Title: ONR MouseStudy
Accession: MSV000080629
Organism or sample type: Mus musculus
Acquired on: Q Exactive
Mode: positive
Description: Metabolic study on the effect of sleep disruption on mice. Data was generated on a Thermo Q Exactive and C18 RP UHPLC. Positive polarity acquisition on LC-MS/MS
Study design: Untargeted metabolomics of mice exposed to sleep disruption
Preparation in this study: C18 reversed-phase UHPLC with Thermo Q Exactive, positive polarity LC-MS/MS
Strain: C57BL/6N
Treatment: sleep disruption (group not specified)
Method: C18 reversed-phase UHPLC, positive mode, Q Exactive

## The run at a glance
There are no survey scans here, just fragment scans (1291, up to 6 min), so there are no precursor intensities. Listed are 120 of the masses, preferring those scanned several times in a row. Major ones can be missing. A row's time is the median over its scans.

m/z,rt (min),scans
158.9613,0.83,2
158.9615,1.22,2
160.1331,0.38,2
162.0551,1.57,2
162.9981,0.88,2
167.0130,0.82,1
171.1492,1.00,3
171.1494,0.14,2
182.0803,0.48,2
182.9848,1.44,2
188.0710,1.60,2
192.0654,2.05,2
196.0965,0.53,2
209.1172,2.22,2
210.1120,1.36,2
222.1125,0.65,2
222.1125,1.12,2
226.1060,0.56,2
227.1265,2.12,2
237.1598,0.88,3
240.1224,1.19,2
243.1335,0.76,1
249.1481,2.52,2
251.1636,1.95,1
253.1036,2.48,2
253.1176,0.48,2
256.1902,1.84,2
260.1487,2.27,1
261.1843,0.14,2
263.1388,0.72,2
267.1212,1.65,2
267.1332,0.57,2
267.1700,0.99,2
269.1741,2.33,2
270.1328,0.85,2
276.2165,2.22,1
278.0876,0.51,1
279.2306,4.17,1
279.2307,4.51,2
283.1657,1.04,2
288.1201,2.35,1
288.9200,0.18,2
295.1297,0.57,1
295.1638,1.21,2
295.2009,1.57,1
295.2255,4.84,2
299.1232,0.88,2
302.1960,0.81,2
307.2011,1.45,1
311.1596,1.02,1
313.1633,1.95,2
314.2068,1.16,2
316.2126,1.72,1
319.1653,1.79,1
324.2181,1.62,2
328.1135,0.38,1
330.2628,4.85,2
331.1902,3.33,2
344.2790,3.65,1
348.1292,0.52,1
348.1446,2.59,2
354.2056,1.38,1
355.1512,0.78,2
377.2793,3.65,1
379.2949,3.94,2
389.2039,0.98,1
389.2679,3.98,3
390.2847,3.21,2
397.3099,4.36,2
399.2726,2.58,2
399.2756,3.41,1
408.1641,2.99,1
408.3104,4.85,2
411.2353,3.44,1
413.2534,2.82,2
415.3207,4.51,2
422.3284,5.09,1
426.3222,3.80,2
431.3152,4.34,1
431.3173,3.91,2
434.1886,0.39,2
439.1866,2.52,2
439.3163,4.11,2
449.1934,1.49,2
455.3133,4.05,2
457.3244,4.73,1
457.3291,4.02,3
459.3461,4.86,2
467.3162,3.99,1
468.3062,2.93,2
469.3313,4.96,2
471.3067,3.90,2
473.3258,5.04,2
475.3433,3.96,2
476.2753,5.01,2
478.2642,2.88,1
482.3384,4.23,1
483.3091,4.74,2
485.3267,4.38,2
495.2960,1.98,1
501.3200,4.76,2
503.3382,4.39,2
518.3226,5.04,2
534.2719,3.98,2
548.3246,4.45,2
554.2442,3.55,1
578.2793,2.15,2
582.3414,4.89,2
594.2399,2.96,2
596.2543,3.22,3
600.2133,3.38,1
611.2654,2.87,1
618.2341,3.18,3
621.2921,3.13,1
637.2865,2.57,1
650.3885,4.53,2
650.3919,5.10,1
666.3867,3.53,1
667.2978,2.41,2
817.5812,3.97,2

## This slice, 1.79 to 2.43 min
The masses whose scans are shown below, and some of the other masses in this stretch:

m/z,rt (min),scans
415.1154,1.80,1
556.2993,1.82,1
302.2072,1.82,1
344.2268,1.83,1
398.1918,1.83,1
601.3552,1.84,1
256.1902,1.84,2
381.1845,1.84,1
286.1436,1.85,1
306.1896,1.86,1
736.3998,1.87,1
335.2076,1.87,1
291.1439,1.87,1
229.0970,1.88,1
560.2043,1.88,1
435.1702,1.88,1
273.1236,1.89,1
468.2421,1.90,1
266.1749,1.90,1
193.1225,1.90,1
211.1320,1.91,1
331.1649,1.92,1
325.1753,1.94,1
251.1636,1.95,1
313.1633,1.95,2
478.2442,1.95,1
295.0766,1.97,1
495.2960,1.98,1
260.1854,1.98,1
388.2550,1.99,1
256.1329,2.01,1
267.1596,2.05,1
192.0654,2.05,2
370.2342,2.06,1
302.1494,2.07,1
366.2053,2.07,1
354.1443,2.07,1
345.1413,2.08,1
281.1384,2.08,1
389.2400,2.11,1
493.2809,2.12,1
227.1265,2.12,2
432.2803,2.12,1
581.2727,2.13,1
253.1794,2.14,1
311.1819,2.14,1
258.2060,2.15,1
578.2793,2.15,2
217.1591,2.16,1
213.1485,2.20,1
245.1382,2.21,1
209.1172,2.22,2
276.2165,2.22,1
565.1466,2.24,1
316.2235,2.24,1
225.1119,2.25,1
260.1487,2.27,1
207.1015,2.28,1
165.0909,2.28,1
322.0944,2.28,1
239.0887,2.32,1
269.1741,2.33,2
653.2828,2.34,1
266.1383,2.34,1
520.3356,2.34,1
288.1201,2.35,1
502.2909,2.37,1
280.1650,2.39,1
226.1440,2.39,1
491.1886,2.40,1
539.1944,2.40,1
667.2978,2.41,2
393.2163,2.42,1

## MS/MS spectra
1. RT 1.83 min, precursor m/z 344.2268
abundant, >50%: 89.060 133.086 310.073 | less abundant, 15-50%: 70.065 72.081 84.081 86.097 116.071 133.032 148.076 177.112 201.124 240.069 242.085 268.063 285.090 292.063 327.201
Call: Tentative composition C14H34NO8+.
Fragment ions:
89.060 = C4H9O2+
177.112 = C8H17O4+
327.201 = C14H31O8+

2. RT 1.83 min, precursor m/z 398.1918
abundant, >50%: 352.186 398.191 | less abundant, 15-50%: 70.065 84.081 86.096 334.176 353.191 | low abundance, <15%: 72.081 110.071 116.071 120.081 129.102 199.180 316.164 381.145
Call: Tentative composition C18H28N3O7+.
Fragment ions:
70.065 = C4H8N+
72.081 = C4H10N+
84.081 = C5H10N+
86.096 = C5H12N+
110.071 = C5H8N3+
116.071 = C5H10NO2+
120.081 = C8H10N+
129.102 = C6H13N2O+
199.180 = C11H23N2O+
316.164 = C17H22N3O3+
334.176 = C17H24N3O4+
352.186 = C17H26N3O5+
398.191 = C18H28N3O7+ precursor

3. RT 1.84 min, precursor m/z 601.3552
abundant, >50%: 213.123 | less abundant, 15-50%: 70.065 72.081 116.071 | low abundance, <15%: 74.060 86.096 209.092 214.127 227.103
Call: Tentative composition C27H49N6O9+.
Fragment ions:
70.065 = C4H8N+
72.081 = C4H10N+
74.060 = C3H8NO+
86.096 = C5H12N+
116.071 = C5H10NO2+
209.092 = C10H13N2O3+
213.123 = C10H17N2O3+

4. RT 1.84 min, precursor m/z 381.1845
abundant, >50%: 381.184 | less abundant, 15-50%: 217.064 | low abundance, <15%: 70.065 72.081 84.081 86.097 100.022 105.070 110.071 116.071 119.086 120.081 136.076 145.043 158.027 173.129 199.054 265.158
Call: Low-mass fragments fit 136.076 C8H10NO+, 120.081 C8H10N+, 119.086 C9H11+, 116.071 C5H10NO2+, 105.070 C8H9+, 86.097 C5H12N+, 84.081 C5H10N+, 72.081 C4H10N+, 70.065 C4H8N+. Commonly read as 136.076 (tyrosine immonium), 86.097 (leucine or isoleucine immonium), 84.081 (lysine or pipecolate immonium), though other structures fit. Formula candidates: C19H29N2O4S+ 0.21.

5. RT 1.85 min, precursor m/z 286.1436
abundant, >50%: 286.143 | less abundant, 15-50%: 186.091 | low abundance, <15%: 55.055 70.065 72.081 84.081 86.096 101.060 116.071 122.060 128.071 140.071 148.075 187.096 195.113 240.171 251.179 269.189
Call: The ion is C17H20NO3+. This scan alone may not settle the call.
Fragment ions:
55.055 = C4H7+
70.065 = C4H8N+
72.081 = C4H10N+
84.081 = C5H10N+
86.096 = C5H12N+
101.060 = C5H9O2+
116.071 = C5H10NO2+
122.060 = C7H8NO+
128.071 = C6H10NO2+
140.071 = C7H10NO2+
148.075 = C9H10NO+
186.091 = C12H12NO+
286.143 = C17H20NO3+ precursor

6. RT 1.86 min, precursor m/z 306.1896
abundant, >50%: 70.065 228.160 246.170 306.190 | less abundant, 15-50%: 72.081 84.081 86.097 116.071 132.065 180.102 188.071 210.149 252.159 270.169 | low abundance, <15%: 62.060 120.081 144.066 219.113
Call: Likely formula C14H27NO6 ([M+H]+, ion C14H28NO6+).
Fragment ions:
62.060 = C2H8NO+
70.065 = C4H8N+
72.081 = C4H10N+
84.081 = C5H10N+
86.097 = C5H12N+
116.071 = C5H10NO2+
120.081 = C8H10N+
132.065 = C5H10NO3+
144.066 = C6H10NO3+
210.149 = C12H20NO2+
228.160 = C12H22NO3+
246.170 = C12H24NO4+
252.159 = C14H22NO3+
270.169 = C14H24NO4+
306.190 = C14H28NO6+ precursor

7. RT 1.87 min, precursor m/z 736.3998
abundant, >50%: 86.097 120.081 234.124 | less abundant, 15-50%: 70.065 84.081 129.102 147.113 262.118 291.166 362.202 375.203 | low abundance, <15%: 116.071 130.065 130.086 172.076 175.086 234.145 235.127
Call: Likely formula C33H53N9O10 ([M+H]+, ion C33H54N9O10+). Class: Polypeptides.
Ranked candidates for C33H53N9O10 [M+H]+:
CC(C)CC(NC(=O)C(Cc1ccccc1)NC(=O)C(N)CC(N)=O)C(=O)NC(C)C(=O)NCC(=O)NC(CO)C(=O)NC(CCCCN)C(=O)O (in silico) 16%
other 84%
Fragment ions:
70.065 = C4H8N+
84.081 = C5H10N+
86.097 = C5H12N+
116.071 = C5H10NO2+
120.081 = C8H10N+
129.102 = C6H13N2O+
130.065 = C9H8N+
130.086 = C6H12NO2+
147.113 = C6H15N2O2+
172.076 = C11H10NO+
175.086 = C10H11N2O+
234.124 = C12H16N3O2+
262.118 = C13H16N3O3+
362.202 = C14H28N5O6+

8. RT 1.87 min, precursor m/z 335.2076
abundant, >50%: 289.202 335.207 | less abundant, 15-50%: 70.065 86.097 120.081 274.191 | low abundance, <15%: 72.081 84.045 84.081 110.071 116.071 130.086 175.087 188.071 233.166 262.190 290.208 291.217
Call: Tentative composition C17H27N4O3+. This scan alone may not settle the call.
Fragment ions:
70.065 = C4H8N+
72.081 = C4H10N+
84.045 = C4H6NO+
84.081 = C5H10N+
86.097 = C5H12N+
110.071 = C5H8N3+
116.071 = C5H10NO2+
120.081 = C8H10N+
130.086 = C6H12NO2+
175.087 = C10H11N2O+
188.071 = C11H10NO2+
233.166 = C14H21N2O+
262.190 = C15H24N3O+
274.191 = C16H24N3O+
289.202 = C16H25N4O+
291.217 = C16H27N4O+
335.207 = C17H27N4O3+ precursor

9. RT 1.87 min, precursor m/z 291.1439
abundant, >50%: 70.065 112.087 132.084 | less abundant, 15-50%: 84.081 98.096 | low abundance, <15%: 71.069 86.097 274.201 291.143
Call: Low-mass fragments fit 98.096 C6H12N+, 84.081 C5H10N+, 70.065 C4H8N+. Commonly read as 84.081 (lysine or pipecolate immonium), 70.065 (proline immonium), though other structures fit.

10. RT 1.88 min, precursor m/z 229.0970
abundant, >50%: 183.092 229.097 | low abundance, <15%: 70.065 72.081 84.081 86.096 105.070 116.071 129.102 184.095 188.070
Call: Tentative composition C13H13N2O2+.
Ranked candidates for C13H12N2O2 [M+H]+:
CC1=NC(C(=O)O)Cc2c1[nH]c1ccccc21 32%
other 68%
Fragment ions:
70.065 = C4H8N+
105.070 = C8H9+
183.092 = C12H11N2+
188.070 = C11H10NO2+
229.097 = C13H13N2O2+ precursor

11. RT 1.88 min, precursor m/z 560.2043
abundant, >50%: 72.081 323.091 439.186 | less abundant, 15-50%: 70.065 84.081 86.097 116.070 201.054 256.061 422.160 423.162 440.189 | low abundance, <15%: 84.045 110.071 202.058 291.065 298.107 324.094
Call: Low-mass fragments fit 116.070 C5H10NO2+, 86.097 C5H12N+, 84.081 C5H10N+, 84.045 C4H6NO+, 72.081 C4H10N+, 70.065 C4H8N+. Commonly read as 86.097 (leucine or isoleucine immonium), 84.081 (lysine or pipecolate immonium), 70.065 (proline immonium), though other structures fit.

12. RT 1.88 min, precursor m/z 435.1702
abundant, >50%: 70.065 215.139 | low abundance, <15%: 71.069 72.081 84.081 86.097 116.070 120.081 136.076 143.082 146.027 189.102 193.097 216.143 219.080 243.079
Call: Low-mass fragments fit 120.081 C8H10N+, 116.070 C5H10NO2+, 86.097 C5H12N+, 84.081 C5H10N+, 72.081 C4H10N+, 70.065 C4H8N+. Commonly read as 70.065 (proline immonium), though other structures fit. Formula candidates: C20H27N4O5S+ 0.41.

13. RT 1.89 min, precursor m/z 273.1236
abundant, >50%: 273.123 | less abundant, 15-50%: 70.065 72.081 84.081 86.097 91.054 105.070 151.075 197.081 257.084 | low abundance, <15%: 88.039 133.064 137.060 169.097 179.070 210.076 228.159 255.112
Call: Tentative composition C15H17N2O3+.
Ranked candidates for C15H16N2O3 [M+H]+:
4-(9H-Pyrido[3,4-b]indol-1-yl)-1,2,4-butanetriol, OCC(O)CC(O)c1nccc2c1[nH]c1ccccc12 23%
OCC(O)C(O)Cc1nccc2c1[nH]c1ccccc12 (in silico) 4%
other 73%
Fragment ions:
70.065 = C4H8N+
72.081 = C4H10N+
84.081 = C5H10N+
86.097 = C5H12N+
88.039 = C3H6NO2+
91.054 = C7H7+
105.070 = C8H9+
133.064 = C9H9O+
137.060 = C8H9O2+
151.075 = C9H11O2+
169.097 = C8H13N2O2+
179.070 = C10H11O3+
255.112 = C15H15N2O2+
273.123 = C15H17N2O3+ precursor

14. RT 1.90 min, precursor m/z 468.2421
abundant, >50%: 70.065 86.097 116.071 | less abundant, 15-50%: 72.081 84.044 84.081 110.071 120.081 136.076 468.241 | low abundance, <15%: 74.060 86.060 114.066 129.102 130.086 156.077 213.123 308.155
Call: Tentative composition C19H35N5NaO7+. Another ion of the same compound would help confirm this.
Fragment ions:
70.065 = C4H8N+
72.081 = C4H10N+
74.060 = C3H8NO+
84.044 = C4H6NO+
84.081 = C5H10N+
86.060 = C4H8NO+
86.097 = C5H12N+
110.071 = C5H8N3+
114.066 = C4H8N3O+
116.071 = C5H10NO2+
120.081 = C8H10N+
129.102 = C6H13N2O+
130.086 = C6H12NO2+
136.076 = C8H10NO+
156.077 = C6H10N3O2+
213.123 = C10H17N2O3+
468.241 = C19H35N5NaO7+ precursor

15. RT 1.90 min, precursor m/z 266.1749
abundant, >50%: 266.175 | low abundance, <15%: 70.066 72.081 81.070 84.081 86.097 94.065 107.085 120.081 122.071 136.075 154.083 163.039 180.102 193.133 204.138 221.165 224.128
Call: The ion is C15H24NO3+.
Fragment ions:
70.066 = C4H8N+
72.081 = C4H10N+
81.070 = C6H9+
84.081 = C5H10N+
86.097 = C5H12N+
94.065 = C6H8N+
107.085 = C8H11+
120.081 = C8H10N+
136.075 = C8H10NO+
180.102 = C10H14NO2+
204.138 = C13H18NO+
224.128 = C12H18NO3+
266.175 = C15H24NO3+ precursor

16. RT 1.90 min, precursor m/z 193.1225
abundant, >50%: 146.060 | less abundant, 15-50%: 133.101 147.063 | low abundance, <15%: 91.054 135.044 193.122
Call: Tentative composition C12H17O2+. Much of the strong signal is not assigned to this ion.

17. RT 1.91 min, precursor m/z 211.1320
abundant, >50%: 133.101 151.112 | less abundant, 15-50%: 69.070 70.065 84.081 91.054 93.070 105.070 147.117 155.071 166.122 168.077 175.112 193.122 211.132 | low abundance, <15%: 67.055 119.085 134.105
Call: Losses from the precursor: H2O to 193.122, C4H8 to 155.071, C2H4O2 to 151.112, CH2O2 + H2O to 147.117. Low-mass fragments fit 147.117 C11H15+, 119.085 C9H11+, 105.070 C8H9+, 93.070 C7H9+, 91.054 C7H7+, 69.070 C5H9+, 67.055 C5H7+. Commonly read as 91.054 (benzyl or tropylium), though other structures fit.

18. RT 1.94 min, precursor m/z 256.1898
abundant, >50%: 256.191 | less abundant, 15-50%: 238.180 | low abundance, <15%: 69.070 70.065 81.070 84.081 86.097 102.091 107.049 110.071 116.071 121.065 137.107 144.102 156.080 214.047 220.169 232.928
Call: The ion is C14H26NO3+.
Fragment ions:
69.070 = C5H9+
70.065 = C4H8N+
81.070 = C6H9+
84.081 = C5H10N+
86.097 = C5H12N+
102.091 = C5H12NO+
107.049 = C7H7O+
116.071 = C5H10NO2+
121.065 = C8H9O+
144.102 = C7H14NO2+
220.169 = C14H22NO+
238.180 = C14H24NO2+
256.191 = C14H26NO3+ precursor

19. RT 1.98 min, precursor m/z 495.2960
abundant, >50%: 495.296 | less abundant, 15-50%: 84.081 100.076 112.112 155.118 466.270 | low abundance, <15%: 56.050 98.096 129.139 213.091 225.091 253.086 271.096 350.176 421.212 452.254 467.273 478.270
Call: Likely formula C28H38N4O4 ([M+H]+, ion C28H39N4O4+). Class: Macrolactams.
Ranked candidates for C28H38N4O4 [M+H]+:
O=C1CC2NCCCNCCCCN(CCCN1)C(=O)CCc1ccc(O)c(c1)Oc1ccc2cc1 (in silico) 18%
other 82%
Fragment ions:
56.050 = C3H6N+
84.081 = C5H10N+
98.096 = C6H12N+
100.076 = C5H10NO+
112.112 = C7H14N+
129.139 = C7H17N2+
155.118 = C8H15N2O+
213.091 = C14H13O2+
225.091 = C15H13O2+
253.086 = C16H13O3+
350.176 = C22H24NO3+
421.212 = C25H29N2O4+
452.254 = C26H34N3O4+
466.270 = C27H36N3O4+
478.270 = C28H36N3O4+
495.296 = C28H39N4O4+ precursor

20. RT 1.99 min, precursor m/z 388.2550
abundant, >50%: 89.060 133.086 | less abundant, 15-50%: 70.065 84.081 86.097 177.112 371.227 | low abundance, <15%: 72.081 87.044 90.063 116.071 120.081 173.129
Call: The ion is C16H38NO9+. Class: Organooxygen compounds.
Fragment ions:
87.044 = C4H7O2+
89.060 = C4H9O2+
177.112 = C8H17O4+
371.227 = C16H35O9+

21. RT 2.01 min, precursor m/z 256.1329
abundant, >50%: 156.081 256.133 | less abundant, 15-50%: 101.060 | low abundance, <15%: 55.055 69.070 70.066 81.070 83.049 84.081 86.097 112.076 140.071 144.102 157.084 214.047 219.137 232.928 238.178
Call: Likely formula C16H18NO2 ([M]+, ion C16H18NO2+).
Ranked candidates for C16H18NO2 [M]+:
O=C(O)CCCC[n+]1ccc(-c2ccccc2)cc1 (in silico) 20%
other 80%
Fragment ions:
55.055 = C4H7+
69.070 = C5H9+
70.066 = C4H8N+
81.070 = C6H9+
83.049 = C5H7O+
84.081 = C5H10N+
86.097 = C5H12N+
101.060 = C5H9O2+
112.076 = C6H10NO+
140.071 = C7H10NO2+
156.081 = C11H10N+
256.133 = C16H18NO2+ precursor

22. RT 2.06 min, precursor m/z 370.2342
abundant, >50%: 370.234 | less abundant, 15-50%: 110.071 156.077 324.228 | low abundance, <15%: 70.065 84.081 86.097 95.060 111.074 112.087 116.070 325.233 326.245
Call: Tentative composition C18H32N3O5+.
Fragment ions:
70.065 = C4H8N+
84.081 = C5H10N+
86.097 = C5H12N+
95.060 = C5H7N2+
110.071 = C5H8N3+
112.087 = C5H10N3+
116.070 = C5H10NO2+
156.077 = C6H10N3O2+
324.228 = C17H30N3O3+
326.245 = C17H32N3O3+
370.234 = C18H32N3O5+ precursor

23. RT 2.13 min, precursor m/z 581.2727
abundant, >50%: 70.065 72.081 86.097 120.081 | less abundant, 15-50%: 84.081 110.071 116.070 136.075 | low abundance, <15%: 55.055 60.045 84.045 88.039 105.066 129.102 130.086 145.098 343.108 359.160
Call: Low-mass fragments fit 120.081 C8H10N+, 116.070 C5H10NO2+, 88.039 C3H6NO2+, 86.097 C5H12N+, 84.081 C5H10N+, 84.045 C4H6NO+, 72.081 C4H10N+, 70.065 C4H8N+, 60.045 C2H6NO+, 55.055 C4H7+. Commonly read as 120.081 (phenylalanine immonium), 86.097 (leucine or isoleucine immonium), 84.081 (lysine or pipecolate immonium), though other structures fit.

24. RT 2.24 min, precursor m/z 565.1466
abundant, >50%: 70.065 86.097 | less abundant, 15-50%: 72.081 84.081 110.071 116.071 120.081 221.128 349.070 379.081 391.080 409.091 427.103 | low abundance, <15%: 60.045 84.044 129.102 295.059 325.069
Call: Low-mass fragments fit 120.081 C8H10N+, 116.071 C5H10NO2+, 86.097 C5H12N+, 84.081 C5H10N+, 84.044 C4H6NO+, 72.081 C4H10N+, 70.065 C4H8N+, 60.045 C2H6NO+. Commonly read as 120.081 (phenylalanine immonium), 86.097 (leucine or isoleucine immonium), 84.081 (lysine or pipecolate immonium), though other structures fit.

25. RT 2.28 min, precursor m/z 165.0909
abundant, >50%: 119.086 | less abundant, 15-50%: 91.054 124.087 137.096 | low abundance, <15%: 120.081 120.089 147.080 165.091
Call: The ion is C10H13O2+.
Fragment ions:
91.054 = C7H7+
119.086 = C9H11+
137.096 = C9H13O+
147.080 = C10H11O+
165.091 = C10H13O2+ precursor

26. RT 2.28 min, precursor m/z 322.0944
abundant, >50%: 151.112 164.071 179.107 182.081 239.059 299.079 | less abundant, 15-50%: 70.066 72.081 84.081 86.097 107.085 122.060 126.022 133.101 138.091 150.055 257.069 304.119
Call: Low-mass fragments fit 107.085 C8H11+, 86.097 C5H12N+, 84.081 C5H10N+, 72.081 C4H10N+, 70.066 C4H8N+. Commonly read as 86.097 (leucine or isoleucine immonium), 84.081 (lysine or pipecolate immonium), 70.066 (proline immonium), though other structures fit.

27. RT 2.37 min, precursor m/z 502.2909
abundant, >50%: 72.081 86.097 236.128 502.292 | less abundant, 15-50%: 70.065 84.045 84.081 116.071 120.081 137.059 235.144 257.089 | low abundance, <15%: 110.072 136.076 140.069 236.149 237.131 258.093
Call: Likely formula C27H39N3O6 ([M+H]+, ion C27H40N3O6+).
Ranked candidates for C27H39N3O6 [M+H]+:
COc1cc(CCC(=O)NCCCCNCCCNC(=O)CCc2ccc(O)c(OC)c2)ccc1O (in silico) 7%
COc1cc(CCC(=O)NCCCN(CCCCN)C(=O)CCc2ccc(O)c(OC)c2)ccc1O (in silico) 3%
other 90%
Fragment ions:
70.065 = C4H8N+
72.081 = C4H10N+
84.045 = C4H6NO+
84.081 = C5H10N+
86.097 = C5H12N+
110.072 = C5H8N3+
116.071 = C5H10NO2+
120.081 = C8H10N+
136.076 = C8H10NO+
137.059 = C8H9O2+
235.144 = C13H19N2O2+
236.128 = C13H18NO3+
257.089 = C11H15NO6+•
502.292 = C27H40N3O6+ precursor

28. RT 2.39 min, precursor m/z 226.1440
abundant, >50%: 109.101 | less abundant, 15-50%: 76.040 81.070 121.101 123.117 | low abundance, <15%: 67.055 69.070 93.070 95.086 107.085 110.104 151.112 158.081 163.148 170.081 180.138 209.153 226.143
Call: The ion is C12H20NO3+. Class: Carboxylic acids and derivatives.
Fragment ions:
67.055 = C5H7+
69.070 = C5H9+
76.040 = C2H6NO2+
81.070 = C6H9+
93.070 = C7H9+
95.086 = C7H11+
107.085 = C8H11+
109.101 = C8H13+
123.117 = C9H15+
151.112 = C10H15O+
158.081 = C7H12NO3+
170.081 = C8H12NO3+
180.138 = C11H18NO+
226.143 = C12H20NO3+ precursor

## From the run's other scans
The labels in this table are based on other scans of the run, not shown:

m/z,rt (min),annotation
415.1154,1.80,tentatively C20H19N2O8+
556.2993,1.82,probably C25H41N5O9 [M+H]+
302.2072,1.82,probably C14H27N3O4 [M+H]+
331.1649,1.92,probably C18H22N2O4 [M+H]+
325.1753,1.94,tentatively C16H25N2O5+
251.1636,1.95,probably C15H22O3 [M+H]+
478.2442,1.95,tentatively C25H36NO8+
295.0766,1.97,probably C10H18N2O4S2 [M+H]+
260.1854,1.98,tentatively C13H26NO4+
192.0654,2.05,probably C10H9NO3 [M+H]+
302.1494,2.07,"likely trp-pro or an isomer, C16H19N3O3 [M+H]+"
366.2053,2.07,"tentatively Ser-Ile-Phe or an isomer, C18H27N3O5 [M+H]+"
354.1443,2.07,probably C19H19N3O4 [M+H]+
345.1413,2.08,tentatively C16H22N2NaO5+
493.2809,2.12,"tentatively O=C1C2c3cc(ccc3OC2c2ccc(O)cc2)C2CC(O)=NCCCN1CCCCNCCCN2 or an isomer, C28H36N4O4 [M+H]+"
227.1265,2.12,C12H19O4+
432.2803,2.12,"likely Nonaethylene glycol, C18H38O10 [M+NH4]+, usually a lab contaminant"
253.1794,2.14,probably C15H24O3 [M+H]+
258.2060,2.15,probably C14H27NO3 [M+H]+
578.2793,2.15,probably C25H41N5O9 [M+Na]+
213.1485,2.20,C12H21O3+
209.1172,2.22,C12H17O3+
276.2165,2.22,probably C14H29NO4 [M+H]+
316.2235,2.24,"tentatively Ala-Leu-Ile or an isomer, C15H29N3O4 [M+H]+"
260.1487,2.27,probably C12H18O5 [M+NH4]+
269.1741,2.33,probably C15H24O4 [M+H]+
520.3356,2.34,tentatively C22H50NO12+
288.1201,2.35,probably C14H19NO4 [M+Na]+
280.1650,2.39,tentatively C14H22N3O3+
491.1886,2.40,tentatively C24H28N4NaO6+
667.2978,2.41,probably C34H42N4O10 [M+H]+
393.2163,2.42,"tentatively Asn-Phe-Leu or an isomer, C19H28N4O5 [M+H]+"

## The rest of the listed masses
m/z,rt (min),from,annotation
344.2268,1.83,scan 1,tentatively C14H34NO8+
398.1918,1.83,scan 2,tentatively C18H28N3O7+
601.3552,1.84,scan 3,tentatively C27H49N6O9+
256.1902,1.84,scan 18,C14H26NO3+
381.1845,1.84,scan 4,unknown
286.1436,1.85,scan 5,probably C17H20NO3+
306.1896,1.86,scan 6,probably C14H27NO6 [M+H]+
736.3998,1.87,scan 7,probably C33H53N9O10 [M+H]+
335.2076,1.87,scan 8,tentatively C17H27N4O3+
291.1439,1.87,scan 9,unknown
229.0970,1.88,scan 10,tentatively C13H13N2O2+
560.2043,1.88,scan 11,unknown
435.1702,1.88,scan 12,unknown
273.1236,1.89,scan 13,tentatively C15H17N2O3+
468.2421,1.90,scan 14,tentatively C19H35N5NaO7+
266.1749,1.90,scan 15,C15H24NO3+
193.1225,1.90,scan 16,tentatively C12H17O2+ (the spectrum may be mixed)
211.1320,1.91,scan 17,unknown
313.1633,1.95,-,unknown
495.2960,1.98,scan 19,probably C28H38N4O4 [M+H]+
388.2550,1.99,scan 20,C16H38NO9+
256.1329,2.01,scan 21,probably C16H18NO2 [M]+
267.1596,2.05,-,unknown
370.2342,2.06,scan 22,tentatively C18H32N3O5+
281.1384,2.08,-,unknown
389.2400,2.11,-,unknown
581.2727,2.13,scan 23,unknown
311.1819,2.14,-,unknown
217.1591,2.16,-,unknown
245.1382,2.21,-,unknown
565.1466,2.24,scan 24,unknown
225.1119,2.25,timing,probably [M+H-H2O]+ of the molecule that gives 260.1487 (C12H18O5)
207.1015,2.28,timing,probably [M+H-2H2O]+ of the molecule that gives 260.1487 (C12H18O5)
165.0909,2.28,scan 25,C10H13O2+
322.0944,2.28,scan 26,unknown
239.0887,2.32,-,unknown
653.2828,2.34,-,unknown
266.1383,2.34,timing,probably [M+H]+ of the molecule that gives 288.1201 (C14H19NO4)
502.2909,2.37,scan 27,probably C27H39N3O6 [M+H]+
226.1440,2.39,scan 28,C12H20NO3+
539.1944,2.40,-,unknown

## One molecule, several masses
- At 2.27 min, 3 masses probably come from one molecule, C12H18O5: 260.1487 [M+NH4]+, 225.1119 [M+H-H2O]+ and 207.1015 [M+H-2H2O]+.
- At 2.35 min, 2 masses probably come from one molecule, C14H19NO4: 288.1201 [M+Na]+ and 266.1383 [M+H]+.